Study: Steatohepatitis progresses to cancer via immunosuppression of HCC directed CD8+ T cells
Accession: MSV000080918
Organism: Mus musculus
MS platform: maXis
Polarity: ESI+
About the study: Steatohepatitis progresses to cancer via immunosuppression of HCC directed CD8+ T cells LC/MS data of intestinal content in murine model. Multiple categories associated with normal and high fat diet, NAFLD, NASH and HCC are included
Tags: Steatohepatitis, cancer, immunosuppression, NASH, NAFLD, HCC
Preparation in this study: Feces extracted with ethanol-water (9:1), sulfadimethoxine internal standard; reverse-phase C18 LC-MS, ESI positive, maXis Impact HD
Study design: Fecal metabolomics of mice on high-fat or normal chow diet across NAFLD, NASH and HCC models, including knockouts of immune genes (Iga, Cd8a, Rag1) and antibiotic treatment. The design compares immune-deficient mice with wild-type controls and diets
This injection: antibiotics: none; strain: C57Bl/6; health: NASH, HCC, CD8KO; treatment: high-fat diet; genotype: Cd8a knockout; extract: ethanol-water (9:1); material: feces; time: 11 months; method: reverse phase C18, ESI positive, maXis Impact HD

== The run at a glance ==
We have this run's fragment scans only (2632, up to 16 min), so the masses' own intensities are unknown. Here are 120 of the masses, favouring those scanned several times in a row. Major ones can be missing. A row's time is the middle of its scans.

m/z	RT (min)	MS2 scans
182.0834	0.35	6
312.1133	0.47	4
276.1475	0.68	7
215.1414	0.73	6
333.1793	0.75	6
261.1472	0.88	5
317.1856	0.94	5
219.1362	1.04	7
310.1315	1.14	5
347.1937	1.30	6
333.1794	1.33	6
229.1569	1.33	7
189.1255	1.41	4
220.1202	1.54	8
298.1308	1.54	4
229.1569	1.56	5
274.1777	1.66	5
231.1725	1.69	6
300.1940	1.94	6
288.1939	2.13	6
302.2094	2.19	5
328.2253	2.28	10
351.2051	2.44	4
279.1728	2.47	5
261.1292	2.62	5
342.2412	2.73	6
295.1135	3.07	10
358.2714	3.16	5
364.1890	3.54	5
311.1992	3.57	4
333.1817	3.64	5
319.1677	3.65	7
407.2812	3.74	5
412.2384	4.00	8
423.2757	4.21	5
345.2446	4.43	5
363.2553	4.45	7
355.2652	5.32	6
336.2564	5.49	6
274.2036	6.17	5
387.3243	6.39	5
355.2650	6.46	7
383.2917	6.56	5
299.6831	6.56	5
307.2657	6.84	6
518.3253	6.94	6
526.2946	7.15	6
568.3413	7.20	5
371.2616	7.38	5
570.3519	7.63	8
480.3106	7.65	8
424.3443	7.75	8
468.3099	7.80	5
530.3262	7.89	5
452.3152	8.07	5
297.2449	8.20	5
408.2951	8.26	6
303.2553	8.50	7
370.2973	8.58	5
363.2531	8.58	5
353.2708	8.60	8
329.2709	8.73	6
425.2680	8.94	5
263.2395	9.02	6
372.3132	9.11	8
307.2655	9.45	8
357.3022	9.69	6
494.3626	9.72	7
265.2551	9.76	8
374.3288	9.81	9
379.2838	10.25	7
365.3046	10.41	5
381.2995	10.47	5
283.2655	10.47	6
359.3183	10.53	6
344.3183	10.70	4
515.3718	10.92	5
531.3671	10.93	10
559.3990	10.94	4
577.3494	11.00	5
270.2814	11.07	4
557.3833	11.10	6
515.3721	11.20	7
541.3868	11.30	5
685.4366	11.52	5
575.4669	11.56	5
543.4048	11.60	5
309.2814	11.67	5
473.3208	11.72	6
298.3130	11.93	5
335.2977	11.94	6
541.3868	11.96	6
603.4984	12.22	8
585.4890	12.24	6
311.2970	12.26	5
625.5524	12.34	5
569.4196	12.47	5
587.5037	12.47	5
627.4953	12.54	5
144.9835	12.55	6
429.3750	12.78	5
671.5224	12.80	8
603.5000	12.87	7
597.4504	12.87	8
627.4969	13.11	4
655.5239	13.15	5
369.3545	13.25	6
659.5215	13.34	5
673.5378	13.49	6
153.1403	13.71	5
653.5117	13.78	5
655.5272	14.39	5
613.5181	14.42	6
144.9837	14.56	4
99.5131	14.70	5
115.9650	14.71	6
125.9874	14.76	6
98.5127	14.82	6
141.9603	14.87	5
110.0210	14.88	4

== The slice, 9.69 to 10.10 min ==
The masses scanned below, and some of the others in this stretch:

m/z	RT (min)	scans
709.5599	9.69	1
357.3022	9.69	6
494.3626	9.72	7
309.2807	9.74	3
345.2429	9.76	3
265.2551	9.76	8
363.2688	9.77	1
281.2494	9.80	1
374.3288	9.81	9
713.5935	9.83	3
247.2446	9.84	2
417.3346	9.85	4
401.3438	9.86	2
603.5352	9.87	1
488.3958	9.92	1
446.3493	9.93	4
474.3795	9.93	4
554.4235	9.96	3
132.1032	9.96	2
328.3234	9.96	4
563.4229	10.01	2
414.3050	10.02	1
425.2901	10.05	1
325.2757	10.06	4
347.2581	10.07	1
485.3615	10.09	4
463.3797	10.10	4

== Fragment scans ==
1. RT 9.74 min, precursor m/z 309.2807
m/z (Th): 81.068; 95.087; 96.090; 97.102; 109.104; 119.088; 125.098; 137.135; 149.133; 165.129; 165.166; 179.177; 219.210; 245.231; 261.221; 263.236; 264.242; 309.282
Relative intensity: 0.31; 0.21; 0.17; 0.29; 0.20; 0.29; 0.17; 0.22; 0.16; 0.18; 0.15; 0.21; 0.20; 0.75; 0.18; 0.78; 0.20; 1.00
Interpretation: Composition C20H37O2+; not identified further.

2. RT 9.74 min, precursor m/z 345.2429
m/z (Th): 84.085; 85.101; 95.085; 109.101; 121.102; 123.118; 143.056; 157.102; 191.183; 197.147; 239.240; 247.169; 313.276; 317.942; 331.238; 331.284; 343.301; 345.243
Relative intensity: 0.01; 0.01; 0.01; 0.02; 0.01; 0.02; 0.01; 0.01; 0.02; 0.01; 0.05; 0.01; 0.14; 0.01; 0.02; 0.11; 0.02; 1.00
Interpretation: Tentative composition C22H33O3+. This scan alone may not settle the call.

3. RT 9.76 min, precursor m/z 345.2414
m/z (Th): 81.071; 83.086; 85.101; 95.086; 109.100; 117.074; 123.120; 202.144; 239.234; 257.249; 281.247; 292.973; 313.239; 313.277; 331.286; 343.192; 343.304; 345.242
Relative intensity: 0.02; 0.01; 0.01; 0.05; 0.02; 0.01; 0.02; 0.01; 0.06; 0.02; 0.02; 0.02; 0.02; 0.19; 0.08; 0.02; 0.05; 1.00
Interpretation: Tentative composition C22H33O3+. This scan alone may not settle the call.

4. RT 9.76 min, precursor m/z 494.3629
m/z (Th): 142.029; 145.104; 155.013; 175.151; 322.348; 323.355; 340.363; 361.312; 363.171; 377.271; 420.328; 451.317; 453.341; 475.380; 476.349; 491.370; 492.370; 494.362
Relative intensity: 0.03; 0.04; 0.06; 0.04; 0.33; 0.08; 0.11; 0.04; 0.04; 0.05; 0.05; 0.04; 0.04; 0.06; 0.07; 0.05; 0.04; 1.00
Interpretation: Likely the lipid LPE O-20:1 (C25H52NO6P, [M+H]+). Estimated probability 0.75.
Peak formulas, by exact mass:
- 322.348 C22H44N+ (C3H9O6P lost)
- 361.312 C24H41O2+
- 420.328 C22H47NO4P+ (C3H6O2 lost)
- 451.317 C23H48O6P+ (C2H5N lost)
- 476.349 C25H51NO5P+ (H2O lost)
- 494.362 precursor

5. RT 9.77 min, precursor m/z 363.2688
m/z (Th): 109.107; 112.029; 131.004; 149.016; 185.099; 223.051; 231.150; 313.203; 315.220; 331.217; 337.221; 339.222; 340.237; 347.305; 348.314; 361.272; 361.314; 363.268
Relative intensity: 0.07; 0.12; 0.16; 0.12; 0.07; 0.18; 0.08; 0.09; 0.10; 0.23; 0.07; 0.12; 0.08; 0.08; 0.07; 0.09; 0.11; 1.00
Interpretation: Not annotated.

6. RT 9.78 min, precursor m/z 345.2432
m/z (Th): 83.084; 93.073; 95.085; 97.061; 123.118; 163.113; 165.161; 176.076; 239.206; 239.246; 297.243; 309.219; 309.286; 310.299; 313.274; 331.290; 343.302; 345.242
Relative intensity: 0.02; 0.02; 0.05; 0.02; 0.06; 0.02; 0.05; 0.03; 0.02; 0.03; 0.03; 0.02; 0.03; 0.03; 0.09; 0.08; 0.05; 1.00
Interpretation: Tentative composition C22H33O3+. This scan alone may not settle the call.

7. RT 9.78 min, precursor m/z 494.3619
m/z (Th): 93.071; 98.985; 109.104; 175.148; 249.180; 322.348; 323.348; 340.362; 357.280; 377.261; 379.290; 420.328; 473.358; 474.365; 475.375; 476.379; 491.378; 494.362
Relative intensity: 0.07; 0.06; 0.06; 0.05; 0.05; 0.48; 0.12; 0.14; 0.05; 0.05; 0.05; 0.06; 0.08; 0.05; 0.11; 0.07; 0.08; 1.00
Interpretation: Tentatively the lipid LPE O-20:1 (C25H52NO6P, [M+H]+). Estimated probability 0.60.
Peak formulas, by exact mass:
- 93.071 C7H9+
- 98.985 H4O4P+
- 175.148 C13H19+
- 322.348 C22H44N+ (C3H9O6P lost)
- 340.362 C22H46NO+ (C3H7O5P lost)
- 357.280 C24H37O2+
- 420.328 C22H47NO4P+ (C3H6O2 lost)
- 494.362 precursor

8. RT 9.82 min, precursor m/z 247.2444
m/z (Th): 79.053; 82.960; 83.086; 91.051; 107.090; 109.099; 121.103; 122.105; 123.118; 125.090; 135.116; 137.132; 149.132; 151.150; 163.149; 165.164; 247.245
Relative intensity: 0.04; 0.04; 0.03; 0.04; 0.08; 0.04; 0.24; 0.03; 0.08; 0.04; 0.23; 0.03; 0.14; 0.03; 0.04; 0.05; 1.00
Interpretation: Tentative composition C18H31+. Estimated probability 0.58.
Peak formulas, by exact mass:
- 83.086 C6H11+ (C12H20 lost)
- 121.103 C9H13+ (C9H18 lost)
- 123.118 C9H15+ (C9H16 lost)
- 135.116 C10H15+ (C8H16 lost)
- 137.132 C10H17+ (C8H14 lost)
- 151.150 C11H19+ (C7H12 lost)
- 163.149 C12H19+ (C6H12 lost)
- 165.164 C12H21+ (C6H10 lost)
- 247.245 precursor

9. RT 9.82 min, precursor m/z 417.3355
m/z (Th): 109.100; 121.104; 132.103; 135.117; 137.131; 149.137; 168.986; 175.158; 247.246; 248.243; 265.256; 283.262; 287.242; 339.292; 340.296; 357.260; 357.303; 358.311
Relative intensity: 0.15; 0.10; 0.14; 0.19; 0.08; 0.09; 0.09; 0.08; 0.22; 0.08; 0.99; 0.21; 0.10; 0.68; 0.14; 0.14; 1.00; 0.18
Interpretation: Formula candidates: C22H45N2O5+, score 0.11.

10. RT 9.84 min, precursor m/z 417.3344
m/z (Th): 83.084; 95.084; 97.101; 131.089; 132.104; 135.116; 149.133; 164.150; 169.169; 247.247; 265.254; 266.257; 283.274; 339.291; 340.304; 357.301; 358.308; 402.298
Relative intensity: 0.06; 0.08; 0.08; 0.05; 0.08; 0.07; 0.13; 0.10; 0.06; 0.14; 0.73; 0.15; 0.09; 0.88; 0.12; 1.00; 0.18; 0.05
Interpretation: Formula candidates: C22H45N2O5+, score 0.28. Low-mass fragments fit 97.101 C7H13+.

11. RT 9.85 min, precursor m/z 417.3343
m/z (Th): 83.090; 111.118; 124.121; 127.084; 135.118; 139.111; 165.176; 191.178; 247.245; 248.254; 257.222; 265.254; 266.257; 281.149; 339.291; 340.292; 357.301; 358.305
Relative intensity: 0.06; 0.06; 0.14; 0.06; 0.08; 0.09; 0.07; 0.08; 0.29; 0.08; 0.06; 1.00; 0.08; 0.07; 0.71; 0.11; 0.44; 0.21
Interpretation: Formula candidates: C22H45N2O5+, score 0.18. Low-mass fragments fit 135.118 C10H15+, 111.118 C8H15+.

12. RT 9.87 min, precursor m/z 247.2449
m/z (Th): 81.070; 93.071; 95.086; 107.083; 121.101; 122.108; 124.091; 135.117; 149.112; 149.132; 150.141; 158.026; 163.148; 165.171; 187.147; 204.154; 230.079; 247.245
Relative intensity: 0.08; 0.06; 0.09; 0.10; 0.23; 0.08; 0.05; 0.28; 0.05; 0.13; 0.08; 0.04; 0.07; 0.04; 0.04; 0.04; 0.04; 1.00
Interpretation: Composition C18H31+; not identified further. This scan alone may not settle the call. Estimated probability 0.97.
Peak formulas, by exact mass:
- 81.070 C6H9+ (C12H22 lost)
- 93.071 C7H9+ (C11H22 lost)
- 95.086 C7H11+ (C11H20 lost)
- 121.101 C9H13+ (C9H18 lost)
- 135.117 C10H15+ (C8H16 lost)
- 163.148 C12H19+ (C6H12 lost)
- 247.245 precursor

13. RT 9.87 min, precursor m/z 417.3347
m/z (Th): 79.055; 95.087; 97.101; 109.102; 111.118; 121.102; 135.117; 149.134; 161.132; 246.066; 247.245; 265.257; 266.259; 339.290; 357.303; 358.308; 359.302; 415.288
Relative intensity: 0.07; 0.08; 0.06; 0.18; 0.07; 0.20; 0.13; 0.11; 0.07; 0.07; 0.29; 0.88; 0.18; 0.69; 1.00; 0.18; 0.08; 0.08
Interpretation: Losses from the precursor: C6H6 to 339.290. Low-mass fragments fit 149.134 C11H17+, 121.102 C9H13+, 111.118 C8H15+, 109.102 C8H13+, 97.101 C7H13+, 95.087 C7H11+, 79.055 C6H7+.

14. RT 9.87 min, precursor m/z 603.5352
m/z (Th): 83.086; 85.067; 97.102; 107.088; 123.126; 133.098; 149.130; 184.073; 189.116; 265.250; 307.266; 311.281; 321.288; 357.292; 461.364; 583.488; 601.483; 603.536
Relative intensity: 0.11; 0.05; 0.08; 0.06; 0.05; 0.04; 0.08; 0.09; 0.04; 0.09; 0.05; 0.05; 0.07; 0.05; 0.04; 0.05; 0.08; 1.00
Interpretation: Low-mass fragments fit 107.088 C8H11+, 97.102 C7H13+, 83.086 C6H11+.

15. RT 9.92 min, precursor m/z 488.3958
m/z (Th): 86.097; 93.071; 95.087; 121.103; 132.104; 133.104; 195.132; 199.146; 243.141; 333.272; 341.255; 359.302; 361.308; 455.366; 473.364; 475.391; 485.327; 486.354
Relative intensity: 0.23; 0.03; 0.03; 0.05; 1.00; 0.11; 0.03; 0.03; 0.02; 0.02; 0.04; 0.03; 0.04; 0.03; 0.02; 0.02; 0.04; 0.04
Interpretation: Tentative composition C27H54NO6+. Estimated probability 0.81.
Peak formulas, by exact mass:
- 86.097 C5H12N+
- 121.103 C9H13+
- 132.104 C6H14NO2+

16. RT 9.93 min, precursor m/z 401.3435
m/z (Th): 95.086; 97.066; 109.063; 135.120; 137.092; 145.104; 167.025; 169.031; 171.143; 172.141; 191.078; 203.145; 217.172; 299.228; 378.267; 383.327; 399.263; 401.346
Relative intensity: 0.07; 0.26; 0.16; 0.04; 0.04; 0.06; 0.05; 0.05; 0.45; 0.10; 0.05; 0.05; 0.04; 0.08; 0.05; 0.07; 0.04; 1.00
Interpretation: Tentative composition C27H45O2+.

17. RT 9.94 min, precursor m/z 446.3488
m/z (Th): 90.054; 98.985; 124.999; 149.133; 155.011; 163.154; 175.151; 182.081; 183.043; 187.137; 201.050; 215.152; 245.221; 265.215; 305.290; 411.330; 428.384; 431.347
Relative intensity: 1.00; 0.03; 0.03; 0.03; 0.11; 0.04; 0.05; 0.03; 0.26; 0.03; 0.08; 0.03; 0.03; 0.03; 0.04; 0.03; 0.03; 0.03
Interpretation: Tentative composition C24H48NO6+. This scan alone may not settle the call. Estimated probability 0.69.
Peak formulas, by exact mass:
- 90.054 C3H8NO2+
- 175.151 C13H19+
Ranked candidates for C24H44O6 [M+NH4]+:
- Stearolac, CCCCCCCCCCCCCCCCCC(=O)OC(C)C(=O)OC(C)C(=O)O 0.16
- Sorbitan monooleate, CCCCCCCCC=CCCCCCCCC(=O)OCC(O)C1OCC(O)C1O 0.06
- none of these 0.78

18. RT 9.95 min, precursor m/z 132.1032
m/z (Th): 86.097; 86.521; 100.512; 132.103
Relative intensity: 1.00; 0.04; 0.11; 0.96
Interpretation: C6H14NO2+; most likely C6H13NO2 as [M+H]+. No structure assigned. Estimated probability 0.91. Likely class: Carboxylic acids and derivatives. This scan alone may not settle the call.
Peak formulas, by exact mass:
- 86.097 C5H12N+ (CH2O2 lost)
- 132.103 precursor
Ranked candidates for C6H13NO2 [M+H]+:
- 2-(propylamino)propanoic acid, CCCNC(C)C(=O)O 0.09
- Leucine, CC(C)CC(N)C(=O)O 0.08
- none of these 0.83

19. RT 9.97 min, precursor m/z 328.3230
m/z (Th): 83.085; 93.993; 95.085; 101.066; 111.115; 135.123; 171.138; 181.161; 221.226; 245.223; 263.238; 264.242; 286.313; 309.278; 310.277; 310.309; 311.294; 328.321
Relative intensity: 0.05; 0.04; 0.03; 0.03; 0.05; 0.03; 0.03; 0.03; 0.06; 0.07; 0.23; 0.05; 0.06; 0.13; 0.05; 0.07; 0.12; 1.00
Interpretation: Composition C20H42NO2+; not identified further. This scan alone may not settle the call.

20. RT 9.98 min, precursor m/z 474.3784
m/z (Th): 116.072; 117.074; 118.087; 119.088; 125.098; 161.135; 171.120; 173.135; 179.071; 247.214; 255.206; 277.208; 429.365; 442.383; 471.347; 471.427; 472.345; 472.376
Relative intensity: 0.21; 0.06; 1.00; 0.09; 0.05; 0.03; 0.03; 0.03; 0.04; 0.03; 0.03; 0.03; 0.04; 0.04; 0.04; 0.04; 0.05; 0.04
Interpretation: Low-mass fragments fit 118.087 C5H12NO2+, 116.072 C5H10NO2+.

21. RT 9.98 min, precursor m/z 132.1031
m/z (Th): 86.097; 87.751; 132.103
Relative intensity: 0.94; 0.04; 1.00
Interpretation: C6H14NO2+; most likely C6H13NO2 as [M+H]+. No structure assigned. Estimated probability 0.85. Likely class: Carboxylic acids and derivatives. This scan alone may not settle the call.
Peak formulas, by exact mass:
- 86.097 C5H12N+ (CH2O2 lost)
- 132.103 precursor
Ranked candidates for C6H13NO2 [M+H]+:
- Isoleucine, CCC(C)C(N)C(=O)O 0.24
- Leucine, CC(C)CC(N)C(=O)O 0.04
- none of these 0.72

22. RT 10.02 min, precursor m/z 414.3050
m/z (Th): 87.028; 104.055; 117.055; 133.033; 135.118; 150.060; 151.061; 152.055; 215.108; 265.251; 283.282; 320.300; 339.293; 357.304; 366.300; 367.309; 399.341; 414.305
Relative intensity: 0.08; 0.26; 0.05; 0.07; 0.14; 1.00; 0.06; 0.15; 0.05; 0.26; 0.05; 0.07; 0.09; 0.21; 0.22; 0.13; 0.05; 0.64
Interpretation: Likely the lipid FA 18:1 amide of methionine (C23H43NO3S, [M+H]+). Estimated probability 0.73.
Peak formulas, by exact mass:
- 87.028 C4H7S+
- 104.055 C4H10NS+
- 117.055 C5H9O3+
- 133.033 C5H9O2S+
- 135.118 C10H15+
- 150.060 C5H12NO2S+
- 152.055 C8H10NS+
- 320.300 C21H38NO+ (C2H6O2S lost)
- 339.293 C21H39O3+ (C2H5NS lost)
- 366.300 C22H40NO3+ (CH4S lost)
- 414.305 precursor

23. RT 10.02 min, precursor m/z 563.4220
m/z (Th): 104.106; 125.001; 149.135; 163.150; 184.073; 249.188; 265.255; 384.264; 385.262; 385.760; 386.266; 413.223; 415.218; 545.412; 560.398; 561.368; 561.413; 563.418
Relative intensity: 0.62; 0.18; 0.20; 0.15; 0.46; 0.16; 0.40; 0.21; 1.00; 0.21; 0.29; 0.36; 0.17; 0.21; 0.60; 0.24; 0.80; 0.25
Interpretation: Tentative composition C29H60N2O6P+.

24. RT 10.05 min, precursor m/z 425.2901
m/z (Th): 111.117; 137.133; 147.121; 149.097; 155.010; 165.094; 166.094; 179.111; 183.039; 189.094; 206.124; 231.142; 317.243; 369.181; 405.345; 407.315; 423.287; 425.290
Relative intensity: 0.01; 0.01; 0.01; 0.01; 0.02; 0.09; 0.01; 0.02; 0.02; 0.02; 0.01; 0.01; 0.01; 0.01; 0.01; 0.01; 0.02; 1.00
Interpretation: Tentative composition C24H41O6+. This scan alone may not settle the call.

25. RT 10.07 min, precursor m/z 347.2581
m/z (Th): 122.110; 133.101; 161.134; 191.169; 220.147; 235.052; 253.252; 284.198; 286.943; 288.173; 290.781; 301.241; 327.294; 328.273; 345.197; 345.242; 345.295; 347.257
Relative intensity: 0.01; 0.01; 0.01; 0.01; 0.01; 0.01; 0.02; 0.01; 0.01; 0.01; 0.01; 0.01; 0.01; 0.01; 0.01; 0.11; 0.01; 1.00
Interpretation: Tentative composition C20H36NaO3+. This scan alone may not settle the call.

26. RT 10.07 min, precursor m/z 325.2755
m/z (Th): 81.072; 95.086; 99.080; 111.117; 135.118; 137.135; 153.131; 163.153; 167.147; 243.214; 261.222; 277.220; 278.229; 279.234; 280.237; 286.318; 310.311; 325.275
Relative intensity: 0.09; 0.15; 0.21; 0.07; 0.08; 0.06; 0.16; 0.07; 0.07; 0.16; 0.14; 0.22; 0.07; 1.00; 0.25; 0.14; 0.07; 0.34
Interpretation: Tentatively the lipid FA 18:2;O ethyl ester (C20H36O3, [M+H]+). Estimated probability 0.53.
Peak formulas, by exact mass:
- 95.086 C7H11+
- 99.080 C6H11O+
- 111.117 C8H15+
- 135.118 C10H15+ (C10H22O3 lost)
- 243.214 C18H27+
- 261.222 C18H29O+
- 277.220 C18H29O2+
- 279.234 C18H31O2+ (C2H6O lost)
- 325.275 precursor

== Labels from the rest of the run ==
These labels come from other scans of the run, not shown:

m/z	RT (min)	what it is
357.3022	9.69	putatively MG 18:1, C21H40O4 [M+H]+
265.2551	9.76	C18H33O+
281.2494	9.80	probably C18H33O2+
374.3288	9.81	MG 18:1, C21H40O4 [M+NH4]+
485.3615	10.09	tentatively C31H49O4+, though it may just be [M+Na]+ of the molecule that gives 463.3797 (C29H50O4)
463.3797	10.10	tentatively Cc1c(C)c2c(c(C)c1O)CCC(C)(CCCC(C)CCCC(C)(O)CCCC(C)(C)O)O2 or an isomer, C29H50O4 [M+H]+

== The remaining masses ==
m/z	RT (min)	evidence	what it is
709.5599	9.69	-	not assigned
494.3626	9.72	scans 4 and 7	likely LPE O-20:1, C25H52NO6P [M+H]+
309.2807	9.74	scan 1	probably C20H37O2+
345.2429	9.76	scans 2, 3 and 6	tentatively C22H33O3+
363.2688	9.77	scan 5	not assigned
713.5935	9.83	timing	probably [2M+H]+ of the molecule that gives 374.3288 (MG 18:1)
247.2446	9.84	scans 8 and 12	tentatively C18H31+
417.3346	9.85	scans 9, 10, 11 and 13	not assigned
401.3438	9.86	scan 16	tentatively C27H45O2+
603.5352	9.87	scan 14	not assigned
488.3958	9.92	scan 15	tentatively C27H54NO6+
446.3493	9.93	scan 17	tentatively C24H48NO6+
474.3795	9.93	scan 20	not assigned
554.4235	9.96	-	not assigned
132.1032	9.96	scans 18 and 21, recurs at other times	probably C6H13NO2 [M+H]+ (perhaps background, or a peak's tail)
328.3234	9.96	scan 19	probably C20H42NO2+
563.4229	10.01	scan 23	tentatively C29H60N2O6P+
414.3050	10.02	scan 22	likely FA 18:1 amide of methionine, C23H43NO3S [M+H]+
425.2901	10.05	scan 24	tentatively C24H41O6+
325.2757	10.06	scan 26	tentatively FA 18:2;O ethyl ester, C20H36O3 [M+H]+
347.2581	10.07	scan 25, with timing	probably [M+Na]+ of the molecule that gives 325.2757 (tentatively FA 18:2;O ethyl ester)

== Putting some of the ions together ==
- At 9.81 min, 2 masses probably come from one molecule, MG 18:1 (C21H40O4): 374.3288 [M+NH4]+ and 713.5935 [2M+H]+.
- At 10.06 min, 2 masses probably come from one molecule, tentatively FA 18:2;O ethyl ester (C20H36O3): 325.2757 [M+H]+ and 347.2581 [M+Na]+.